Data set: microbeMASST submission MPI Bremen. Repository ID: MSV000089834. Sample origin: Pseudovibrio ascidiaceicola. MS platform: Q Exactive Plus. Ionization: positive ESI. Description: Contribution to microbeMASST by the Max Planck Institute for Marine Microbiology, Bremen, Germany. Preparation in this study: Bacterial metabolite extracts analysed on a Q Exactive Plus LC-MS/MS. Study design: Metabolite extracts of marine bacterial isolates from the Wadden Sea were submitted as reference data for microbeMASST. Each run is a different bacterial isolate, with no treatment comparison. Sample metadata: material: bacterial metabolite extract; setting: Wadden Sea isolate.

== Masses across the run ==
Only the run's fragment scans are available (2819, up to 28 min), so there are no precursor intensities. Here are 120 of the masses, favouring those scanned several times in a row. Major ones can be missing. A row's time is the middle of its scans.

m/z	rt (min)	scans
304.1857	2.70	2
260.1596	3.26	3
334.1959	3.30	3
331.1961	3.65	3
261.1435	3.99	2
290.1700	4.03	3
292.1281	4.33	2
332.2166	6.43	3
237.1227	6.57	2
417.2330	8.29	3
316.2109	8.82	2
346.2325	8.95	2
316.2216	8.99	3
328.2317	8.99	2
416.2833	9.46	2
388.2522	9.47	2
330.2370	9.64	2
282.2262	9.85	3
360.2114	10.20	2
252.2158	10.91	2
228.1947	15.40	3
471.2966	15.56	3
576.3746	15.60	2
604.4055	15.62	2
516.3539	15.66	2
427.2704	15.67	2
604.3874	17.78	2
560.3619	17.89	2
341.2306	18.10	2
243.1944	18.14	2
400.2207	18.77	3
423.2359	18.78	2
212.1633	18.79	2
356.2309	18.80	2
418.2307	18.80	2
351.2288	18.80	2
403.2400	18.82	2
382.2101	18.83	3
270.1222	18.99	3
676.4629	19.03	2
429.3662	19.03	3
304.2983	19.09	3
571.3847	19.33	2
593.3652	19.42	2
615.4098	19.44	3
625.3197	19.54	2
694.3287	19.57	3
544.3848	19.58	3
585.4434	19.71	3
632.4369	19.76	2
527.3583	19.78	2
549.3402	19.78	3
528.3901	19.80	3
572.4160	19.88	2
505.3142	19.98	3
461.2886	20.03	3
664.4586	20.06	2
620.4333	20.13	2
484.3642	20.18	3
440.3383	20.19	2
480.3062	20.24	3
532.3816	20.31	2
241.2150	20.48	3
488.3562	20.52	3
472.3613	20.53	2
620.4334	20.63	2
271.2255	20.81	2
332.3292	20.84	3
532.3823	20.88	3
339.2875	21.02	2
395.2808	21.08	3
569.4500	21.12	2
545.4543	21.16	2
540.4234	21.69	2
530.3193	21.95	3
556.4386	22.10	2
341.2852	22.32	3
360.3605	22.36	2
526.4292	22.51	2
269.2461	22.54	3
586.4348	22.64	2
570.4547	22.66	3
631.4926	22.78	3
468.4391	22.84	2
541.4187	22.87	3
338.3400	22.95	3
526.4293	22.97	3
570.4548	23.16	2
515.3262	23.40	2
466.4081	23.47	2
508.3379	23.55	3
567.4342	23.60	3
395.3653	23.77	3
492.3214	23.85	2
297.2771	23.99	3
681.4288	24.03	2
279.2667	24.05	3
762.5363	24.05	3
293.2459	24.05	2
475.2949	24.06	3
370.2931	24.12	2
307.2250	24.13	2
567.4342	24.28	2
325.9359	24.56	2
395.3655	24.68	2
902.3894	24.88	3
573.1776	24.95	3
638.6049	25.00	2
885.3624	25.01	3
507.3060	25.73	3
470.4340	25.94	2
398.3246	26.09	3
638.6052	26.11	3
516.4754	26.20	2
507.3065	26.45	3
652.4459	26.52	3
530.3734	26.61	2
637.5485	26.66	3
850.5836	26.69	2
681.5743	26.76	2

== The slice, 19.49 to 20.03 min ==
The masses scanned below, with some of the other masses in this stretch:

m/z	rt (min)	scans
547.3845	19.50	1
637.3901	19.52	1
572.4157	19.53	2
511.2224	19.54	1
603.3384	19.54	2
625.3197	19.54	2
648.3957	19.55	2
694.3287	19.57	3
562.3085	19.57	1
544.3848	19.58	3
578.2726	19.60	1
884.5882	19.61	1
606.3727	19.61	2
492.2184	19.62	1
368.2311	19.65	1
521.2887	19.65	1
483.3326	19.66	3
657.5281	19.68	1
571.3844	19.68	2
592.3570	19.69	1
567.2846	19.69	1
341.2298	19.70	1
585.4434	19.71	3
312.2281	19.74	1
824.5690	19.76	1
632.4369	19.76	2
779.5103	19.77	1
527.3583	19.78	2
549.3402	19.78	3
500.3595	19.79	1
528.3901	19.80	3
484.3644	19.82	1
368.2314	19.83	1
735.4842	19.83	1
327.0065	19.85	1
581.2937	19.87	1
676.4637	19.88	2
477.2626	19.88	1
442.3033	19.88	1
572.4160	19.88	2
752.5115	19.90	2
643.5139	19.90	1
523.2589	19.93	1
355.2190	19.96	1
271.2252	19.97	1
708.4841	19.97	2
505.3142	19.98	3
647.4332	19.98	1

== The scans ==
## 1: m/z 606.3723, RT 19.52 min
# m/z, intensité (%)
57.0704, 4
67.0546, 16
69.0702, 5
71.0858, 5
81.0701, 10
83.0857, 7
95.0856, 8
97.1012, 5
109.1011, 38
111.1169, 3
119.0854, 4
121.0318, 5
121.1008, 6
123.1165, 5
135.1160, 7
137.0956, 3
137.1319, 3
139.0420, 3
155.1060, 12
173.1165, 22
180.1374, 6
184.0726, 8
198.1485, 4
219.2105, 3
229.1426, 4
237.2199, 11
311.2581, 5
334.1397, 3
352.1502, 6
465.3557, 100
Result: Ion formula C30H57NO9P+; adduct and structure open. Class: Glycerophospholipids.
Peak assignments: 67.0546 C5H7+; 69.0702 C5H9+; 71.0858 C5H11+; 81.0701 C6H9+; 83.0857 C6H11+; 95.0856 C7H11+; 97.1012 C7H13+; 109.1011 C8H13+; 121.1008 C9H13+; 123.1165 C9H15+; 135.1160 C10H15+; 155.1060 C9H15O2+; 173.1165 C9H17O3+; 180.1374 C11H18NO+; 184.0726 C5H15NO4P+; 237.2199 C16H29O+; 311.2581 C19H35O3+; 352.1502 C14H27NO7P+; 465.3557 C28H49O5+

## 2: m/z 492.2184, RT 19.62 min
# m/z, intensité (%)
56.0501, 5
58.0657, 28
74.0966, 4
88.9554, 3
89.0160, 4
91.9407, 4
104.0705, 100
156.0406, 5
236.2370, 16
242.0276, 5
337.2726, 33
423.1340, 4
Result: By mass alone: 104.0705 C4H10NO2+, 58.0657 C3H8N+.

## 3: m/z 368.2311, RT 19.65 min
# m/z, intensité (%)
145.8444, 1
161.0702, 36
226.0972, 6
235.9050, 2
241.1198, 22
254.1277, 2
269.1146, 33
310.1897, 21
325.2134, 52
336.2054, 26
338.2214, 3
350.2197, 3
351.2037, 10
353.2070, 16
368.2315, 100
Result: C22H30N3O2+; most likely C22H29N3O2 as [M+H]+. No structure assigned.
Chance of each structure for C22H29N3O2 [M+H]+: CCCCCCCc1c(C)[nH]c(C=C2N=C(c3ccc[nH]3)C=C2O)c1OC (in silico) 0.14; CCCCCCCc1c(C)[nH]c(C=C2N=C(c3ccc[nH]3)C=C2OC)c1O (in silico) 0.03; not listed 0.83
Peak assignments: 161.0702 C9H9N2O+; 226.0972 C13H12N3O+; 241.1198 C14H15N3O+•; 269.1146 C15H15N3O2+•; 310.1897 C19H24N3O+ loss of C3H6O; 325.2134 C20H27N3O+•; 336.2054 C21H26N3O+ loss of CH4O; 338.2214 C21H28N3O+ loss of CH2O; 368.2315 precursor

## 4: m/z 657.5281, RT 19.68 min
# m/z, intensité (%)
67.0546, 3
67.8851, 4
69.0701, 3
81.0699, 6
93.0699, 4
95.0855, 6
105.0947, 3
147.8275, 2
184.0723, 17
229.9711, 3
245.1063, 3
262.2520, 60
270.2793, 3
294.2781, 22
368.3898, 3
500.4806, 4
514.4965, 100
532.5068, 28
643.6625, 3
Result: Best ion formula, uncertain: C37H74N2O5P+.
Chance of each structure for C37H73N2O5P [M+H]+: CCCCCCCCCC=CCCC=CC(O)C(COP(=O)(O)CCN)NC(=O)CCCCCCCCCCCCCCCC (in silico) 0.16; not listed 0.84
Peak assignments: 81.0699 C6H9+; 95.0855 C7H11+; 184.0723 C5H15NO4P+; 262.2520 C18H32N+; 294.2781 C19H36NO+; 500.4806 C34H62NO+; 514.4965 C35H64NO+; 532.5068 C35H66NO2+

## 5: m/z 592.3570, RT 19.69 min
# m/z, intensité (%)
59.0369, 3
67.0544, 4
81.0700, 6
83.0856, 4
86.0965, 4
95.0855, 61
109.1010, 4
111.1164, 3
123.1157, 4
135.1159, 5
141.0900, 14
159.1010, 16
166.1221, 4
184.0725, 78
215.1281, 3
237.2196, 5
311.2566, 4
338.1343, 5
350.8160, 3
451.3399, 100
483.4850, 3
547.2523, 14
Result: Ion formula C29H55NO9P+; adduct and structure open. Class: Glycerophospholipids.
Peak assignments: 67.0544 C5H7+; 81.0700 C6H9+; 83.0856 C6H11+; 95.0855 C7H11+; 109.1010 C8H13+; 135.1159 C10H15+; 141.0900 C8H13O2+; 159.1010 C8H15O3+; 166.1221 C10H16NO+; 184.0725 C5H15NO4P+; 338.1343 C13H25NO7P+; 451.3399 C27H47O5+

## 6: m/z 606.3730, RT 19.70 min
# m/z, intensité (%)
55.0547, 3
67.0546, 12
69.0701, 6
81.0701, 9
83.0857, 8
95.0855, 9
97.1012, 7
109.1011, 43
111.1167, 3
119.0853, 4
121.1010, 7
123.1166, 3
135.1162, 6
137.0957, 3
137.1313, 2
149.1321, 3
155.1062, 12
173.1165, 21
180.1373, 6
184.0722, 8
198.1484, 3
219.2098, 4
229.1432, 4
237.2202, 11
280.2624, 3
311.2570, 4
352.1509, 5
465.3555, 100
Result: Ion formula C30H57NO9P+; adduct and structure open. Class: Glycerophospholipids.
Peak assignments: 67.0546 C5H7+; 69.0701 C5H9+; 81.0701 C6H9+; 83.0857 C6H11+; 95.0855 C7H11+; 97.1012 C7H13+; 109.1011 C8H13+; 121.1010 C9H13+; 135.1162 C10H15+; 155.1062 C9H15O2+; 173.1165 C9H17O3+; 180.1373 C11H18NO+; 184.0722 C5H15NO4P+; 219.2098 C16H27+; 237.2202 C16H29O+; 311.2570 C19H35O3+; 352.1509 C14H27NO7P+; 465.3555 C28H49O5+

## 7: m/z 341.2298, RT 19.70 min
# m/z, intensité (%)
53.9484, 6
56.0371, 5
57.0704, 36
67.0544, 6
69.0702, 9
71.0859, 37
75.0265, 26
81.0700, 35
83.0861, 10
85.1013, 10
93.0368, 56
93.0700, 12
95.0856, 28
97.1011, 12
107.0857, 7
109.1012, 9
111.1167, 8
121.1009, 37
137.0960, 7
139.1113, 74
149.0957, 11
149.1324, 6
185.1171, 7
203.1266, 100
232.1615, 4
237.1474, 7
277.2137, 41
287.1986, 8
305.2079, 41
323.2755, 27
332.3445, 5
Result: Precursor loses CH2O2 + H2O to 277.2137. By mass alone: 149.1324 C11H17+, 139.1113 C9H15O+, 137.0960 C9H13O+, 121.1009 C9H13+, 111.1167 C8H15+, 109.1012 C8H13+, 107.0857 C8H11+, 97.1011 C7H13+, 95.0856 C7H11+, 93.0700 C7H9+, 85.1013 C6H13+, 81.0700 C6H9+, 71.0859 C5H11+, 69.0702 C5H9+, 67.0544 C5H7+.

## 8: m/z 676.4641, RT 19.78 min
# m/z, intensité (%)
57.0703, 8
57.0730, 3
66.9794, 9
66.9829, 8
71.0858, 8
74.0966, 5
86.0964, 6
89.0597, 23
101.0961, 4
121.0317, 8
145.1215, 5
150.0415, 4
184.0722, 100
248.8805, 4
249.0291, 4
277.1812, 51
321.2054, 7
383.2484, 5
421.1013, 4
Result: By mass alone: 89.0597 C4H9O2+, 86.0964 C5H12N+, 71.0858 C5H11+, 57.0703 C4H9+.

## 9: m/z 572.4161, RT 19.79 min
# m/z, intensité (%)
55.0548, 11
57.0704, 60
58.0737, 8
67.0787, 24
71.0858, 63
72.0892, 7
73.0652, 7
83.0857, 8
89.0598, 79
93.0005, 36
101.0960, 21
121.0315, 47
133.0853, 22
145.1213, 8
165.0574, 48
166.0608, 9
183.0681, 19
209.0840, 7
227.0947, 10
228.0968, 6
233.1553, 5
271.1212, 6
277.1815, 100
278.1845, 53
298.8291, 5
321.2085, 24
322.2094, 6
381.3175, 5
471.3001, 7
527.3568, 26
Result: By mass alone: 133.0853 C6H13O3+, 101.0960 C6H13O+, 89.0598 C4H9O2+, 83.0857 C6H11+, 73.0652 C4H9O+, 71.0858 C5H11+, 57.0704 C4H9+.

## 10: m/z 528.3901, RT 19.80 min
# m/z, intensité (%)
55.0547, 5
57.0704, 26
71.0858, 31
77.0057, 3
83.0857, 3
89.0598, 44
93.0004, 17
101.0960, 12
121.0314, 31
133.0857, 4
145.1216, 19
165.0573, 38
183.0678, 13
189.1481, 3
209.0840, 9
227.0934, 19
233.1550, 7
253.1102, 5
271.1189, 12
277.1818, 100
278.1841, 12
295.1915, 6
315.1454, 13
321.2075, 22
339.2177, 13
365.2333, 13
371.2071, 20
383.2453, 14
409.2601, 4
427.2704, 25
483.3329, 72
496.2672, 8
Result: Precursor loses C2H7N to 483.3329. By mass alone: 101.0960 C6H13O+, 89.0598 C4H9O2+, 71.0858 C5H11+, 57.0704 C4H9+.

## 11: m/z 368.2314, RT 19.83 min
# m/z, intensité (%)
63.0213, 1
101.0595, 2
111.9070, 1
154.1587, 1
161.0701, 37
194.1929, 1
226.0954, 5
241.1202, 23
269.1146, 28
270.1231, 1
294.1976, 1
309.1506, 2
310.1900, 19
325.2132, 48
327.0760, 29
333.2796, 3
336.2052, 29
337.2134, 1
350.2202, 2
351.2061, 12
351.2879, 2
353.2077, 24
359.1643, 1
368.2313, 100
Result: C22H30N3O2+; most likely C22H29N3O2 as [M+H]+. No structure assigned.
Chance of each structure for C22H29N3O2 [M+H]+: CCCCCCCc1c(C)[nH]c(C=C2N=C(c3ccc[nH]3)C=C2O)c1OC (in silico) 0.14; CCCCCCCc1c(C)[nH]c(C=C2N=C(c3ccc[nH]3)C=C2OC)c1O (in silico) 0.03; not listed 0.83
Peak assignments: 161.0701 C9H9N2O+; 241.1202 C14H15N3O+•; 269.1146 C15H15N3O2+•; 310.1900 C19H24N3O+ loss of C3H6O; 325.2132 C20H27N3O+•; 336.2052 C21H26N3O+ loss of CH4O; 351.2061 C22H27N2O2+ loss of NH3; 353.2077 C21H27N3O2+•; 368.2313 precursor

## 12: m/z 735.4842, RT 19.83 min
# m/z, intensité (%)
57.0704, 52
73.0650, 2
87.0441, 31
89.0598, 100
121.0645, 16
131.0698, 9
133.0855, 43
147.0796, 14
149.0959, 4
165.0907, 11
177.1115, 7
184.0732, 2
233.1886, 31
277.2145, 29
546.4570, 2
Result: Tentatively CC(C)(C)CC(C)(C)c1ccc(OCCOCCOCCOCCOCCOCCOCCOCCOCCOCCOCCOCCO)cc1 (C38H70O13, [M+H]+). Class: Benzene and substituted derivatives.
Chance of each structure for C38H70O13 [M+H]+: CC(C)(C)CC(C)(C)c1ccc(OCCOCCOCCOCCOCCOCCOCCOCCOCCOCCOCCOCCO)cc1 0.53; CCCCCCCCc1ccc(OCCOCCOCCOCCOCCOCCOCCOCCOCCOCCOCCOCCO)cc1 0.06; not listed 0.41
Peak assignments: 57.0704 C4H9+; 87.0441 C4H7O2+; 89.0598 C4H9O2+; 121.0645 C8H9O+; 131.0698 C6H11O3+; 133.0855 C6H13O3+; 147.0796 C10H11O+; 165.0907 C10H13O2+; 177.1115 C8H17O4+; 233.1886 C16H25O+; 277.2145 C18H29O2+

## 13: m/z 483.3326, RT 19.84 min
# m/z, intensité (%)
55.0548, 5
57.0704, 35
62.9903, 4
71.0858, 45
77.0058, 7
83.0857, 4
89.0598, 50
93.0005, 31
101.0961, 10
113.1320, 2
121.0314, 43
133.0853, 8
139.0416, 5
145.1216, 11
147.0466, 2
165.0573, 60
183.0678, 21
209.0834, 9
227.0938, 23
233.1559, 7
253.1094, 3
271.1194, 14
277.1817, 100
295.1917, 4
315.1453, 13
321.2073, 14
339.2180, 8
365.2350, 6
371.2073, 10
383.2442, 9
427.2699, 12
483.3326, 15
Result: Ion formula C24H51O7S+; adduct and structure open. This ion alone may not settle the call.
Peak assignments: 55.0548 C4H7+; 57.0704 C4H9+; 71.0858 C5H11+; 77.0058 C2H5OS+; 83.0857 C6H11+; 93.0005 C2H5O2S+; 101.0961 C6H13O+; 121.0314 C4H9O2S+; 139.0416 C4H11O3S+; 145.1216 C8H17O2+; 165.0573 C6H13O3S+; 183.0678 C6H15O4S+; 209.0834 C8H17O4S+; 227.0938 C8H19O5S+; 233.1559 C12H25O2S+; 271.1194 C10H23O6S+; 277.1817 C14H29O3S+; 315.1453 C12H27O7S+; 339.2180 C16H35O5S+; 365.2350 C18H37O5S+; 383.2442 C18H39O6S+; 427.2699 C20H43O7S+ loss of C4H8; 483.3326 precursor

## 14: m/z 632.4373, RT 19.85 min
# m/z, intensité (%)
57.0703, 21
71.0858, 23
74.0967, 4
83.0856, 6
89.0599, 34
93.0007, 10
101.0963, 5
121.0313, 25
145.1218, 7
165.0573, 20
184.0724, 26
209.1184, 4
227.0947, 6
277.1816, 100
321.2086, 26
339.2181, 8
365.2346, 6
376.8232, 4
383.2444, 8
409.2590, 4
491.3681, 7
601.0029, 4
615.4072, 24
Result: Best ion formula, uncertain: C30H66NO10S+.
Peak assignments: 57.0703 C4H9+; 71.0858 C5H11+; 83.0856 C6H11+; 89.0599 C4H9O2+; 93.0007 C2H5O2S+; 101.0963 C6H13O+; 121.0313 C4H9O2S+; 145.1218 C8H17O2+; 165.0573 C6H13O3S+; 227.0947 C8H19O5S+; 321.2086 C16H33O4S+; 339.2181 C16H35O5S+; 383.2444 C18H39O6S+

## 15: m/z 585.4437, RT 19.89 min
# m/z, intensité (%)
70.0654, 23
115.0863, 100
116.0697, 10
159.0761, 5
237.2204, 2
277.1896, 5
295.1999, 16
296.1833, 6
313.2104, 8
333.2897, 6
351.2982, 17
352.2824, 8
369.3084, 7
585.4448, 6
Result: C32H61N2O7+; most likely C32H60N2O7 as [M+H]+. No structure assigned. Class: Carboxylic acids and derivatives.
Peak assignments: 70.0654 C4H8N+; 115.0863 C5H11N2O+; 116.0697 C5H10NO2+; 159.0761 C6H11N2O3+; 277.1896 C16H25N2O2+; 295.1999 C16H27N2O3+; 313.2104 C16H29N2O4+; 333.2897 C21H37N2O+; 585.4448 precursor

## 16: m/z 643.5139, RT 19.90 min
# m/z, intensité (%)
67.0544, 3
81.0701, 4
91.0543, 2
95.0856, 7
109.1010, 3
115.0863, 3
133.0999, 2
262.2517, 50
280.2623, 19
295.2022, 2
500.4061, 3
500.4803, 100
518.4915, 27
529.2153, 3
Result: [M+H]+ of C36H71N2O5P; a weak lead is CCCCCCCCCC=CCCC=CC(O)C(COP(=O)(O)CCN)NC(=O)CCCCCCCCCCCCCCC or something close to it. Class: Sphingolipids.
Chance of each structure for C36H71N2O5P [M+H]+: CCCCCCCCCC=CCCC=CC(O)C(COP(=O)(O)CCN)NC(=O)CCCCCCCCCCCCCCC 0.31; not listed 0.69
Peak assignments: 81.0701 C6H9+; 95.0856 C7H11+; 262.2517 C18H32N+; 280.2623 C18H34NO+; 500.4803 C34H62NO+; 518.4915 C34H64NO2+

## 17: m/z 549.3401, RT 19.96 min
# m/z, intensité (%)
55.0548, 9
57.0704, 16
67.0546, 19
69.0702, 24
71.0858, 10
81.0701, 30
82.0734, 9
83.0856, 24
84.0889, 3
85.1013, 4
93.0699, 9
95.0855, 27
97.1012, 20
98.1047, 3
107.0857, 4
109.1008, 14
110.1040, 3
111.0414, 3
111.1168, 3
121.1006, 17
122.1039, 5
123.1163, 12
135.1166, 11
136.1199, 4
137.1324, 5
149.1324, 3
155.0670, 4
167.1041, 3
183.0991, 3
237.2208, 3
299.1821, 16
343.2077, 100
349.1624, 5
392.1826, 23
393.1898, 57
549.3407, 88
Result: By mass alone: 135.1166 C10H15+, 123.1163 C9H15+, 121.1006 C9H13+, 109.1008 C8H13+, 97.1012 C7H13+, 95.0855 C7H11+, 93.0699 C7H9+, 83.0856 C6H11+, 81.0701 C6H9+, 71.0858 C5H11+, 69.0702 C5H9+, 67.0546 C5H7+, 57.0704 C4H9+, 55.0548 C4H7+.

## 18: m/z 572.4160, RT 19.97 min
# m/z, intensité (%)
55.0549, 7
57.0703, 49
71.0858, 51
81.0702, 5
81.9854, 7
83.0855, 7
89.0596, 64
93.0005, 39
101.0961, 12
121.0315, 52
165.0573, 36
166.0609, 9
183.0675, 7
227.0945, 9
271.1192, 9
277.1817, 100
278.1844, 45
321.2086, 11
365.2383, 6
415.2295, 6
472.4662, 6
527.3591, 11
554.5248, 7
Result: Precursor loses C2H7N to 527.3591. By mass alone: 101.0961 C6H13O+, 89.0596 C4H9O2+, 83.0855 C6H11+, 81.0702 C6H9+, 71.0858 C5H11+, 57.0703 C4H9+.

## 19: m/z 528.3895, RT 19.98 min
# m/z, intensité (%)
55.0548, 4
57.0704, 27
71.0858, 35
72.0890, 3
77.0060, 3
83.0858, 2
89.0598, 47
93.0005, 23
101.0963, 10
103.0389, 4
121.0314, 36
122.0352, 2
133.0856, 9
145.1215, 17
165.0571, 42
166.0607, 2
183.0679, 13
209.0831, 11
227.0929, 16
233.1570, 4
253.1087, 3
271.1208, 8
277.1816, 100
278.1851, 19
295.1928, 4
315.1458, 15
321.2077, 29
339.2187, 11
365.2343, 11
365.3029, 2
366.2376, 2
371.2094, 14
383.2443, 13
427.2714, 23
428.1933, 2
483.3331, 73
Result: Precursor loses C2H7N to 483.3331. By mass alone: 133.0856 C6H13O3+, 101.0963 C6H13O+, 89.0598 C4H9O2+, 71.0858 C5H11+, 57.0704 C4H9+.

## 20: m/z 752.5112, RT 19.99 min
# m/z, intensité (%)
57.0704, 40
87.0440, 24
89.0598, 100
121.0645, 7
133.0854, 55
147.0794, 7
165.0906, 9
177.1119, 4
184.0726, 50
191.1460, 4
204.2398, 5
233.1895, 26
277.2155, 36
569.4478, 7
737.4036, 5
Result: Comes out with scan 12, and the two masses fit one molecule, C38H70O13, as [M+H]+ there and [M+NH4]+ here. Without that clue: By mass alone: 133.0854 C6H13O3+, 121.0645 C8H9O+, 89.0598 C4H9O2+, 87.0440 C4H7O2+, 57.0704 C4H9+.

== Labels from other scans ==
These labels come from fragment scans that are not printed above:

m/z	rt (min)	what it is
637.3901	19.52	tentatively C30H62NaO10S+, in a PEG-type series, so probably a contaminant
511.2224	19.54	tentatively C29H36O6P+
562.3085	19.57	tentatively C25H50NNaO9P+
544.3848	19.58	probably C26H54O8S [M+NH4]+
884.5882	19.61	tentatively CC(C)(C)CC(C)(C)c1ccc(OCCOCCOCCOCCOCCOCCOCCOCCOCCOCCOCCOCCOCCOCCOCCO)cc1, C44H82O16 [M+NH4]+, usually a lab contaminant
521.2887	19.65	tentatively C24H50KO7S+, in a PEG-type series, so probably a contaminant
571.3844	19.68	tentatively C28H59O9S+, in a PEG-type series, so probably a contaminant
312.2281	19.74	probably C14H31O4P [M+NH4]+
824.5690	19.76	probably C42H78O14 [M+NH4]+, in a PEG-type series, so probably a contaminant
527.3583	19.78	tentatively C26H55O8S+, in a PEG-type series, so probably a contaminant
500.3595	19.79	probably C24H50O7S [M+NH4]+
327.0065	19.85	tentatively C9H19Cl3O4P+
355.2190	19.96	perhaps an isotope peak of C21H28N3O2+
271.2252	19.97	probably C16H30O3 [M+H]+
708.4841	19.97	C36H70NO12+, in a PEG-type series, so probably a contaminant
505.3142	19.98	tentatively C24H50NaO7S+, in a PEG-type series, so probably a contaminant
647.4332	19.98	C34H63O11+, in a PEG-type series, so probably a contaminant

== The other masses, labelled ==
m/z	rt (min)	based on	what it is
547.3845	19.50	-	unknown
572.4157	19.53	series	likely a PEG-type polymer or detergent, in a series 44.026 Da apart in neutral mass
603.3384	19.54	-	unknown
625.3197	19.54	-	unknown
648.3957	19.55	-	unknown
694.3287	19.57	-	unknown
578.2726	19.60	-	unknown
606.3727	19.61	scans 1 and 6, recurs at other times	C30H57NO9P+ (perhaps background, or a peak's tail)
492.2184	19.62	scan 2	unknown
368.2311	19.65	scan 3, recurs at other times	probably C22H29N3O2 [M+H]+ (perhaps background, or a peak's tail)
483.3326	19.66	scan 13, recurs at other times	probably C24H51O7S+ (perhaps background, or a peak's tail)
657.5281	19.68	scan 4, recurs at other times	tentatively C37H74N2O5P+ (perhaps background, or a peak's tail)
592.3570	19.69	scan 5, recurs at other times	C29H55NO9P+ (perhaps background, or a peak's tail)
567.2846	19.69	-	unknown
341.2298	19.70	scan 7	unknown
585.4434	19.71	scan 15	probably C32H60N2O7 [M+H]+
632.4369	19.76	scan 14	tentatively C30H66NO10S+, in a PEG-type series, so probably a contaminant
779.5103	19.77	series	likely a PEG-type polymer or detergent, in a series 44.026 Da apart in neutral mass
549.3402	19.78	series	likely a PEG-type polymer or detergent, in a series 44.026 Da apart in neutral mass
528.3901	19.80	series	likely a PEG-type polymer or detergent, in a series 44.026 Da apart in neutral mass
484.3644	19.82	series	likely a PEG-type polymer or detergent, in a series 44.026 Da apart in neutral mass
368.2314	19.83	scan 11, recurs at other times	probably C22H29N3O2 [M+H]+ (perhaps background, or a peak's tail)
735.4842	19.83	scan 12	tentatively CC(C)(C)CC(C)(C)c1ccc(OCCOCCOCCOCCOCCOCCOCCOCCOCCOCCOCCOCCO)cc1, C38H70O13 [M+H]+, usually a lab contaminant
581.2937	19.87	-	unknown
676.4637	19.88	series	likely a PEG-type polymer or detergent, in a series 44.026 Da apart in neutral mass
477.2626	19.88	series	likely a PEG-type polymer or detergent, in a series 44.026 Da apart in neutral mass
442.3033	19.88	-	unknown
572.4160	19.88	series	likely a PEG-type polymer or detergent, in a series 44.026 Da apart in neutral mass
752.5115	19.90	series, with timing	probably [M+NH4]+ of the molecule that gives 735.4842 (C38H70O13), usually a lab contaminant
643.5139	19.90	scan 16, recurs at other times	tentatively CCCCCCCCCC=CCCC=CC(O)C(COP(=O)(O)CCN)NC(=O)CCCCCCCCCCCCCCC or an isomer, C36H71N2O5P [M+H]+ (perhaps background, or a peak's tail)
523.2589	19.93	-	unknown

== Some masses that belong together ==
- At 19.83 min, 2 masses probably come from one molecule, tentatively CC(C)(C)CC(C)(C)c1ccc(OCCOCCOCCOCCOCCOCCOCCOCCOCCOCCOCCOCCO)cc1 (C38H70O13), usually a lab contaminant: 735.4842 [M+H]+ and 752.5115 [M+NH4]+.